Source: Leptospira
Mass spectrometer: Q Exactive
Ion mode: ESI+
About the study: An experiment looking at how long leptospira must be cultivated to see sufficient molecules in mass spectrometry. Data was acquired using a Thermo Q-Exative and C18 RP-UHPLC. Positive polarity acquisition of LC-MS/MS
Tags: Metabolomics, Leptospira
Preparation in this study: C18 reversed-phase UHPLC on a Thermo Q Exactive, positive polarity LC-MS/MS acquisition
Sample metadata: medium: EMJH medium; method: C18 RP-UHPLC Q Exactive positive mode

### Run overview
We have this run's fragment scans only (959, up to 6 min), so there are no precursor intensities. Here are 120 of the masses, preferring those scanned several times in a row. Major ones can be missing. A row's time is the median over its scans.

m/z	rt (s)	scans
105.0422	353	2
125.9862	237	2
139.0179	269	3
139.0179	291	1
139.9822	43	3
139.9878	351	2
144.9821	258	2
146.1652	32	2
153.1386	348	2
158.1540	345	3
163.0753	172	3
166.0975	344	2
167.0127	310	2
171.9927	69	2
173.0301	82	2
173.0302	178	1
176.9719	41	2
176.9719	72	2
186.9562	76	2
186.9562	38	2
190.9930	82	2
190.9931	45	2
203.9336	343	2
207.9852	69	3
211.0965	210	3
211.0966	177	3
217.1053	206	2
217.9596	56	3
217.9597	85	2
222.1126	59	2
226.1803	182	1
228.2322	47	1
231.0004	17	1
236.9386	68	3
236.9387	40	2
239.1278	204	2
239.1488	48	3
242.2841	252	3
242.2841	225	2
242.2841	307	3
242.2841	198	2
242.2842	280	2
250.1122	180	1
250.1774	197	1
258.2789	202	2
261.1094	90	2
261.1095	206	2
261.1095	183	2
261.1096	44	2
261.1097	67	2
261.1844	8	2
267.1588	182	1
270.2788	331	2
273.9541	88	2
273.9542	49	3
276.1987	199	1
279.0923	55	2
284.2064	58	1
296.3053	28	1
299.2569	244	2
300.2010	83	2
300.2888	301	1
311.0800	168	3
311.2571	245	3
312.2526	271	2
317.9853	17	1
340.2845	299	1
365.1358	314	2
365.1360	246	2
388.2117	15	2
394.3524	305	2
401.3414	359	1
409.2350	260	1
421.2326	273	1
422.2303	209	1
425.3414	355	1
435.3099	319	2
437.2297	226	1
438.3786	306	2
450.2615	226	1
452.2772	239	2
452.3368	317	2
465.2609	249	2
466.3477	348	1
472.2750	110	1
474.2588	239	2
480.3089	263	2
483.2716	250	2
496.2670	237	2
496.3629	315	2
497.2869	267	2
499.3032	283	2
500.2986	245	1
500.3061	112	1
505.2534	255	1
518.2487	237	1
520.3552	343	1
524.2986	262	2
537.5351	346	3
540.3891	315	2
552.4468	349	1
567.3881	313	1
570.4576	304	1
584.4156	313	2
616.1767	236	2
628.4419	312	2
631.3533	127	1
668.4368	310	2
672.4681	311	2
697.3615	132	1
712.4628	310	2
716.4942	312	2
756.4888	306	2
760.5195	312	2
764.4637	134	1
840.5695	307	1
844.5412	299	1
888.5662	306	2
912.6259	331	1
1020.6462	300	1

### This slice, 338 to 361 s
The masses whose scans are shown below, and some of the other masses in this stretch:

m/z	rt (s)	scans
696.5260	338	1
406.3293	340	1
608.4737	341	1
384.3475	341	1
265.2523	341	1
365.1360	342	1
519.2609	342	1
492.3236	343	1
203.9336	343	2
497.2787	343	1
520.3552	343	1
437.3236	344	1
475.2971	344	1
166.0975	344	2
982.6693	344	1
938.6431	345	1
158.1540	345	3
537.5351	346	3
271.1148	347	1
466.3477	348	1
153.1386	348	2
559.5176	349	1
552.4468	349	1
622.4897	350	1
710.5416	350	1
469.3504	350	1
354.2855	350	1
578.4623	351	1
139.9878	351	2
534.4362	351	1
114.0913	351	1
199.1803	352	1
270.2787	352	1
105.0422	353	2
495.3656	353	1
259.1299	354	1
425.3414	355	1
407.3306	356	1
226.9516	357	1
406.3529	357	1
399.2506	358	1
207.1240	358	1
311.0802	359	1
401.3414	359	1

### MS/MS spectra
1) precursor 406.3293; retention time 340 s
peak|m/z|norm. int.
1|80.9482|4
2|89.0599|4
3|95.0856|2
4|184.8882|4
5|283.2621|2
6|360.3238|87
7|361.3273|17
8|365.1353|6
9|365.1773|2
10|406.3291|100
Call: Ion C23H45NNaO3+, likely [M+Na]+ of C23H45NO3; structure open. Another ion of the same compound would help confirm this. Confidence 0.91.
Peak formulas, by exact mass:
- 360.3238 C22H43NNaO+ loss of CH2O2
- 406.3291 C23H45NNaO3+ precursor

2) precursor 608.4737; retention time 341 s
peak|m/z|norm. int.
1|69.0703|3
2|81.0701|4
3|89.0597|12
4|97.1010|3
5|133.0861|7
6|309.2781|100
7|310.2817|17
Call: Ion C32H66NO9+, likely [M+NH4]+ of C32H62O9; structure open. Confidence 1.00. Likely class: Fatty Acyls.
Candidates for C32H62O9 [M+NH4]+, with the chance of each:
- 0.17 CCCCCCCCC=CCCCCCCCC(=O)OCCOCCOCCOCCOCCOCCOCCO (in silico)
- 0.83 other
Peak formulas, by exact mass:
- 309.2781 C20H37O2+

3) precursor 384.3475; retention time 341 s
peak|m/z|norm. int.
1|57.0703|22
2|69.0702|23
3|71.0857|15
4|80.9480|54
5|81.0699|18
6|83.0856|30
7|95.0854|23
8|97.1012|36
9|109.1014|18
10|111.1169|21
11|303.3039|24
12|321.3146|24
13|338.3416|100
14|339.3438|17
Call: Comes out with scan 1, and the two masses fit one molecule, C23H45NO3, as [M+Na]+ there and [M+H]+ here. The ion is then C23H46NO3+.
Candidates for C23H45NO3 [M+H]+, with the chance of each:
- 0.14 23-amino-23-oxotricosanoic acid, NC(=O)CCCCCCCCCCCCCCCCCCCCCC(=O)O
- 0.86 other
Peak formulas, by exact mass:
- 57.0703 C4H9+
- 69.0702 C5H9+
- 71.0857 C5H11+
- 81.0699 C6H9+
- 83.0856 C6H11+
- 95.0854 C7H11+
- 97.1012 C7H13+
- 109.1014 C8H13+
- 111.1169 C8H15+
- 303.3039 C22H39+
- 321.3146 C22H41O+ loss of CH5NO2
- 338.3416 C22H44NO+ loss of CH2O2

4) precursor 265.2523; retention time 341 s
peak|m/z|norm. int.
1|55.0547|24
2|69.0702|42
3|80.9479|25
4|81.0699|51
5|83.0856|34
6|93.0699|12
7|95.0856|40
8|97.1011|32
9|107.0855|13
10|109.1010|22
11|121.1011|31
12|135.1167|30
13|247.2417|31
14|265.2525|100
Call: FA 18:1, C18H34O2, [M+H-H2O]+ (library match). The chain is known only by its carbons and double bonds. (fatty acid).
Peak formulas, by exact mass:
- 55.0547 C4H7+
- 69.0702 C5H9+ loss of C13H24O
- 81.0699 C6H9+ loss of C12H24O
- 83.0856 C6H11+ loss of C12H22O
- 93.0699 C7H9+ loss of C11H24O
- 95.0856 C7H11+ loss of C11H22O
- 97.1011 C7H13+ loss of C11H20O
- 107.0855 C8H11+ loss of C10H22O
- 109.1010 C8H13+ loss of C10H20O
- 121.1011 C9H13+ loss of C9H20O
- 135.1167 C10H15+ loss of C8H18O
- 247.2417 C18H31+ loss of H2O
- 265.2525 C18H33O+ precursor

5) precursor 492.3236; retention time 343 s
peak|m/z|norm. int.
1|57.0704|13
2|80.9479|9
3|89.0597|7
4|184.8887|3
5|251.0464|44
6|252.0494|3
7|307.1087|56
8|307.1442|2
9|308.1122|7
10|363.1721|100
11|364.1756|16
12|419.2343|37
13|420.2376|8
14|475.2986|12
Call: [M+NH4]+ of C28H43O4P; best candidate, uncertain: bis(2,4-ditert-butylphenyl) hydrogen phosphate, CC(C)(C)c1ccc(OP(=O)(O)Oc2ccc(C(C)(C)C)cc2C(C)(C)C)c(C(C)(C)C)c1. Confidence 0.64. Likely class: Organic phosphoric acids and derivatives.
Candidates for C28H43O4P [M+NH4]+, with the chance of each:
- 0.64 bis(2,4-ditert-butylphenyl) hydrogen phosphate, CC(C)(C)c1ccc(OP(=O)(O)Oc2ccc(C(C)(C)C)cc2C(C)(C)C)c(C(C)(C)C)c1
- 0.04 bis(2,6-ditert-butylphenyl) hydrogen phosphate, CC(C)(C)c1cccc(C(C)(C)C)c1OP(=O)(O)Oc1c(C(C)(C)C)cccc1C(C)(C)C
- 0.03 bis(3,5-ditert-butylphenyl) hydrogen phosphate, CC(C)(C)c1cc(OP(=O)(O)Oc2cc(C(C)(C)C)cc(C(C)(C)C)c2)cc(C(C)(C)C)c1
- 0.29 other
Peak formulas, by exact mass:
- 57.0704 C4H9+
- 251.0464 C12H12O4P+
- 307.1087 C16H20O4P+ loss of C12H27N
- 363.1721 C20H28O4P+ loss of C8H19N
- 419.2343 C24H36O4P+ loss of C4H11N
- 475.2986 C28H44O4P+ loss of NH3

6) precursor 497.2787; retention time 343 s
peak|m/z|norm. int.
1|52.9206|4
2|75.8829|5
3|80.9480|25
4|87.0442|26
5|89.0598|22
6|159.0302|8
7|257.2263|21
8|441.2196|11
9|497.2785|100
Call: Comes out with scan 5, and the two masses fit one molecule, C28H43O4P, as [M+NH4]+ there and [M+Na]+ here. That would make the ion C28H43NaO4P+.

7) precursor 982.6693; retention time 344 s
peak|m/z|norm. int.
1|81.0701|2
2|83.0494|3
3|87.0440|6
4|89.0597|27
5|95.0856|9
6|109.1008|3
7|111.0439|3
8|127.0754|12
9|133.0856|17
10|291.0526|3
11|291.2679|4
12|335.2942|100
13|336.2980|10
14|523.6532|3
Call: By mass alone: 133.0856 C6H13O3+, 127.0754 C7H11O2+, 95.0856 C7H11+, 89.0597 C4H9O2+, 87.0440 C4H7O2+.

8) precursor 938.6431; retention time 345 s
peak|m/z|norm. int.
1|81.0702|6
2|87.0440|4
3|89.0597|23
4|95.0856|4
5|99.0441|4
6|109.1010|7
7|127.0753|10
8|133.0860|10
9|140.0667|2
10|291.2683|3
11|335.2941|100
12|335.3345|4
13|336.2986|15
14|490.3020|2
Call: By mass alone: 133.0860 C6H13O3+, 127.0753 C7H11O2+, 109.1010 C8H13+, 89.0597 C4H9O2+, 81.0702 C6H9+.

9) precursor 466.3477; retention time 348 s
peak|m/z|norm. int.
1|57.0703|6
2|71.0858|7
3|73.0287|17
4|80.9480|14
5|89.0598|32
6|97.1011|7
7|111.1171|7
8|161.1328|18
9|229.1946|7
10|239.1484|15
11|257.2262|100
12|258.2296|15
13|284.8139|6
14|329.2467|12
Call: By mass alone: 161.1328 C12H17+, 111.1171 C8H15+, 97.1011 C7H13+, 89.0598 C4H9O2+, 73.0287 C3H5O2+, 71.0858 C5H11+, 57.0703 C4H9+.

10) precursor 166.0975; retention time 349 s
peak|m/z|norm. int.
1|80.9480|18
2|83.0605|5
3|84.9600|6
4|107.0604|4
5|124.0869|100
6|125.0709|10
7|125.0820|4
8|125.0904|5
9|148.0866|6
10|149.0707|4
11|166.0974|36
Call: Ion C8H12N3O+, likely [M+H]+ of C8H11N3O; structure open. Confidence 0.87.
Candidates for C8H11N3O [M+H]+, with the chance of each:
- 0.09 N-(2,5-dimethylpyrimidin-4-yl)acetamide, CC(=O)Nc1nc(C)ncc1C (in silico)
- 0.04 CC(=O)Nc1cnc(C)nc1C (in silico)
- 0.04 CC(=O)Nc1nc(C)cnc1C (in silico)
- 0.83 other
Peak formulas, by exact mass:
- 83.0605 C4H7N2+ loss of C4H5NO
- 124.0869 C6H10N3+ loss of C2H2O
- 125.0709 C6H9N2O+ loss of C2H3N
- 148.0866 C8H10N3+ loss of H2O
- 149.0707 C8H9N2O+ loss of NH3
- 166.0974 C8H12N3O+ precursor

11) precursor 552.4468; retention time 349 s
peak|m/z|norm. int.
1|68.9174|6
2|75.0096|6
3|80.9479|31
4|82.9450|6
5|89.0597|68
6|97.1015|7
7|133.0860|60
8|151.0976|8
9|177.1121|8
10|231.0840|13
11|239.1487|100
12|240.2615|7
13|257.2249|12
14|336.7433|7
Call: Ion C29H62NO8+, likely [M+NH4]+ of C29H58O8; structure open. Confidence 0.93.
Peak formulas, by exact mass:
- 97.1015 C7H13+
- 239.1487 C10H23O6+

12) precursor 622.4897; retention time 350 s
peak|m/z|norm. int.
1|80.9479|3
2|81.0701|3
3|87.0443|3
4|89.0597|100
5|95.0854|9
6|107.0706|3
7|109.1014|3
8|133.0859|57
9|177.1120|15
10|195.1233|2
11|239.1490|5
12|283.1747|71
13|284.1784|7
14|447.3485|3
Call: Formula candidates: C33H68NO9+, score 0.48. By mass alone: 133.0859 C6H13O3+, 95.0854 C7H11+, 89.0597 C4H9O2+.

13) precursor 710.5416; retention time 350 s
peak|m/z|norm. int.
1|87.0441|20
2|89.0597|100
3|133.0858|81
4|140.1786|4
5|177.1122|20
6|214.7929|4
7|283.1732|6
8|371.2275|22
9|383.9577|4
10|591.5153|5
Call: By mass alone: 133.0858 C6H13O3+, 89.0597 C4H9O2+, 87.0441 C4H7O2+.

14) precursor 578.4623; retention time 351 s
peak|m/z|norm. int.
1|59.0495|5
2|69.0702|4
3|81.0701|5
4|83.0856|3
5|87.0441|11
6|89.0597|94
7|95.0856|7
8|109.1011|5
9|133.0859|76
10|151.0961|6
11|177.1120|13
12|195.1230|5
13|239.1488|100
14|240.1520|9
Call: Formula candidates: C31H64NO8+, score 0.82. If right, neutral C31H60O8, [M+NH4]+. Assuming C31H64NO8+: fragment formulas: 239.1488 C10H23O6+, 195.1230 C8H19O5+, 151.0961 C6H15O4+, 109.1011 C8H13+, 95.0856 C7H11+, 87.0441 C4H7O2+, 81.0701 C6H9+, 69.0702 C5H9+, 59.0495 C3H7O+.

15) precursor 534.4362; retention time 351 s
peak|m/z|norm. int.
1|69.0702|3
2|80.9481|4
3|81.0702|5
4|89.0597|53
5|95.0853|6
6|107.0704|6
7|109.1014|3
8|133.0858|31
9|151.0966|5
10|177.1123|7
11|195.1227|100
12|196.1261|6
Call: Ion formula probably C29H60NO7+. Confidence 0.79.
Peak formulas, by exact mass:
- 81.0702 C6H9+
- 95.0853 C7H11+
- 107.0704 C4H11O3+
- 151.0966 C6H15O4+
- 195.1227 C8H19O5+

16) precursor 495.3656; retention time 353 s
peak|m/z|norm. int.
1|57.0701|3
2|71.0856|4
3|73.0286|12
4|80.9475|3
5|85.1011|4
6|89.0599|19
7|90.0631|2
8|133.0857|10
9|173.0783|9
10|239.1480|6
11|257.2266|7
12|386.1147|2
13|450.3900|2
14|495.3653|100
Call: Formula candidates: C27H52NaO6+, score 0.15. By mass alone: 133.0857 C6H13O3+, 89.0599 C4H9O2+, 85.1011 C6H13+, 73.0286 C3H5O2+, 71.0856 C5H11+, 57.0701 C4H9+.

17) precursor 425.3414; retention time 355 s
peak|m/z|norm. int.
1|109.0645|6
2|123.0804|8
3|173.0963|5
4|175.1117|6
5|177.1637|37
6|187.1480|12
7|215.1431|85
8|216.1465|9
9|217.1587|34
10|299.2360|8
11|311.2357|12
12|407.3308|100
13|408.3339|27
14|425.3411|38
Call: The ion is C29H45O2+. Confidence 1.00.
Peak formulas, by exact mass:
- 109.0645 C7H9O+
- 123.0804 C8H11O+
- 173.0963 C12H13O+
- 175.1117 C12H15O+
- 177.1637 C13H21+
- 187.1480 C14H19+
- 215.1431 C15H19O+
- 217.1587 C15H21O+
- 299.2360 C21H31O+ loss of C8H14O
- 407.3308 C29H43O+ loss of H2O
- 425.3411 C29H45O2+ precursor

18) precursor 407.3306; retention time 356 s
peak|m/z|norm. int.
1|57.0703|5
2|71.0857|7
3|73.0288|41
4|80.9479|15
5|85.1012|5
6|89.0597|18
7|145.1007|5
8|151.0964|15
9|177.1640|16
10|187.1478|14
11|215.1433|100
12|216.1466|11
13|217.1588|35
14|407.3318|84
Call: The ion is C29H43O+. Another ion of the same compound would help confirm this. Confidence 0.96.
Peak formulas, by exact mass:
- 57.0703 C4H9+
- 71.0857 C5H11+
- 85.1012 C6H13+
- 145.1007 C11H13+
- 177.1640 C13H21+
- 187.1478 C14H19+
- 215.1433 C15H19O+ loss of C14H24
- 217.1588 C15H21O+ loss of C14H22
- 407.3318 C29H43O+ precursor

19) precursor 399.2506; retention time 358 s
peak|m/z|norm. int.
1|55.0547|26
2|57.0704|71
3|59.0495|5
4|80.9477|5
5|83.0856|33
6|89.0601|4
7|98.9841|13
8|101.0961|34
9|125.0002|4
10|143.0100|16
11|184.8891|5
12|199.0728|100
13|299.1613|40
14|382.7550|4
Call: Tri(butoxyethyl)phosphate, CCCCOCCOP(=O)(OCCOCCCC)OCCOCCCC or a close isomer (C18H39O7P, [M+H]+). Confidence 0.96. Likely class: Organic phosphoric acids and derivatives.
Candidates for C18H39O7P [M+H]+, with the chance of each:
- 0.48 Tri(butoxyethyl)phosphate, CCCCOCCOP(=O)(OCCOCCCC)OCCOCCCC
- 0.52 other
Peak formulas, by exact mass:
- 55.0547 C4H7+
- 57.0704 C4H9+
- 59.0495 C3H7O+
- 83.0856 C6H11+
- 98.9841 H4O4P+
- 101.0961 C6H13O+
- 125.0002 C2H6O4P+
- 143.0100 C2H8O5P+
- 199.0728 C6H16O5P+
- 299.1613 C12H28O6P+ loss of C6H12O

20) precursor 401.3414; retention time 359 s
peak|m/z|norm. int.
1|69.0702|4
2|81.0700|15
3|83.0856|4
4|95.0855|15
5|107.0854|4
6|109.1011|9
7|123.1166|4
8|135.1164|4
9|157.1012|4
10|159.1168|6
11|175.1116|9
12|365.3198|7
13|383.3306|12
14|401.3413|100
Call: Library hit: 7-Oxocholesterol; C27H44O2; [M+H]+; CC(C)CCCC(C)C1CCC2C3C(=O)C=C4CC(O)CCC4(C)C3CCC12C. Class: Lipids and lipid-like molecules / Steroids and steroid derivatives.
Peak formulas, by exact mass:
- 69.0702 C5H9+
- 81.0700 C6H9+
- 83.0856 C6H11+
- 95.0855 C7H11+
- 107.0854 C8H11+
- 109.1011 C8H13+
- 123.1166 C9H15+
- 135.1164 C10H15+
- 157.1012 C12H13+
- 159.1168 C12H15+
- 175.1116 C12H15O+
- 365.3198 C27H41+ loss of 2 H2O
- 383.3306 C27H43O+ loss of H2O
- 401.3413 C27H45O2+ precursor

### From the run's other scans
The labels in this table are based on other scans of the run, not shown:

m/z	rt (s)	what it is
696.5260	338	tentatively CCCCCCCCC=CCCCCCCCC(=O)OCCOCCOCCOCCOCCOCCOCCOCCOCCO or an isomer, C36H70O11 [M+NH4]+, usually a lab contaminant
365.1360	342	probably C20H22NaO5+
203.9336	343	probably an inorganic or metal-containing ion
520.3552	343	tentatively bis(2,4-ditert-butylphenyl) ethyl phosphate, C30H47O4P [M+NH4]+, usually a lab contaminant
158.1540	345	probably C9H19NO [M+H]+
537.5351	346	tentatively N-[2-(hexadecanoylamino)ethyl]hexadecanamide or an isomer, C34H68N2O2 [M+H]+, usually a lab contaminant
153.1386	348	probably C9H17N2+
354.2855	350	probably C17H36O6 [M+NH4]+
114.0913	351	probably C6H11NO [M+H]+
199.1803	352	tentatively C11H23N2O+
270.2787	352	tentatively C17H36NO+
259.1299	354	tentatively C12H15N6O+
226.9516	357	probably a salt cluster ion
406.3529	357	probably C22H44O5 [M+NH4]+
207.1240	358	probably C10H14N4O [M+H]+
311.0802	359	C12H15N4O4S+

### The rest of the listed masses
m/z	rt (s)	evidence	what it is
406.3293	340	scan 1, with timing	probably [M+Na]+ of the molecule that gives 384.3475 (C23H45NO3)
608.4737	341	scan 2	probably C32H62O9 [M+NH4]+, in a PEG-type series, so probably a contaminant
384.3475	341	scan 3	probably C23H45NO3 [M+H]+
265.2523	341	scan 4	putatively FA 18:1, C18H34O2 [M+H-H2O]+
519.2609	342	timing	probably [M+2Na-H]+ of the molecule that gives 492.3236 (C28H43O4P), usually a lab contaminant
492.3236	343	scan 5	tentatively bis(2,4-ditert-butylphenyl) hydrogen phosphate, C28H43O4P [M+NH4]+, usually a lab contaminant
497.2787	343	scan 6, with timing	probably [M+Na]+ of the molecule that gives 492.3236 (C28H43O4P), usually a lab contaminant
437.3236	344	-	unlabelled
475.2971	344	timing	probably [M+H]+ of the molecule that gives 492.3236 (C28H43O4P), usually a lab contaminant
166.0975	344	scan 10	probably C8H11N3O [M+H]+
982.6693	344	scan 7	unlabelled
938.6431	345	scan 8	unlabelled
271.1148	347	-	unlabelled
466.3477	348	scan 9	unlabelled
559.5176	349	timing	probably [M+Na]+ of the molecule that gives 537.5351 (tentatively N-[2-(hexadecanoylamino)ethyl]hexadecanamide or an isomer), usually a lab contaminant
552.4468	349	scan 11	probably C29H58O8 [M+NH4]+
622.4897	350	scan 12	unlabelled
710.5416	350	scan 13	unlabelled
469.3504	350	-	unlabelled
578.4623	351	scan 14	unlabelled
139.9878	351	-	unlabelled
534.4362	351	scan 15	tentatively C29H60NO7+
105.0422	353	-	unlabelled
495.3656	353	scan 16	unlabelled
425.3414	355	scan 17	C29H45O2+
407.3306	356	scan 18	probably C29H43O+
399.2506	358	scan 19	Tri(butoxyethyl)phosphate or an isomer, C18H39O7P [M+H]+, usually a lab contaminant
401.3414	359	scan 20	putatively 7-Oxocholesterol, C27H44O2 [M+H]+

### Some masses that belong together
- At 341 s, 2 masses probably come from one molecule, C23H45NO3: 384.3475 [M+H]+ and 406.3293 [M+Na]+.
- At 343 s, 4 masses probably come from one molecule, tentatively bis(2,4-ditert-butylphenyl) hydrogen phosphate (C28H43O4P), usually a lab contaminant: 492.3236 [M+NH4]+, 475.2971 [M+H]+, 497.2787 [M+Na]+ and 519.2609 [M+2Na-H]+.
- At 346 s, 2 masses probably come from one molecule, tentatively N-[2-(hexadecanoylamino)ethyl]hexadecanamide or an isomer (C34H68N2O2), usually a lab contaminant: 537.5351 [M+H]+ and 559.5176 [M+Na]+.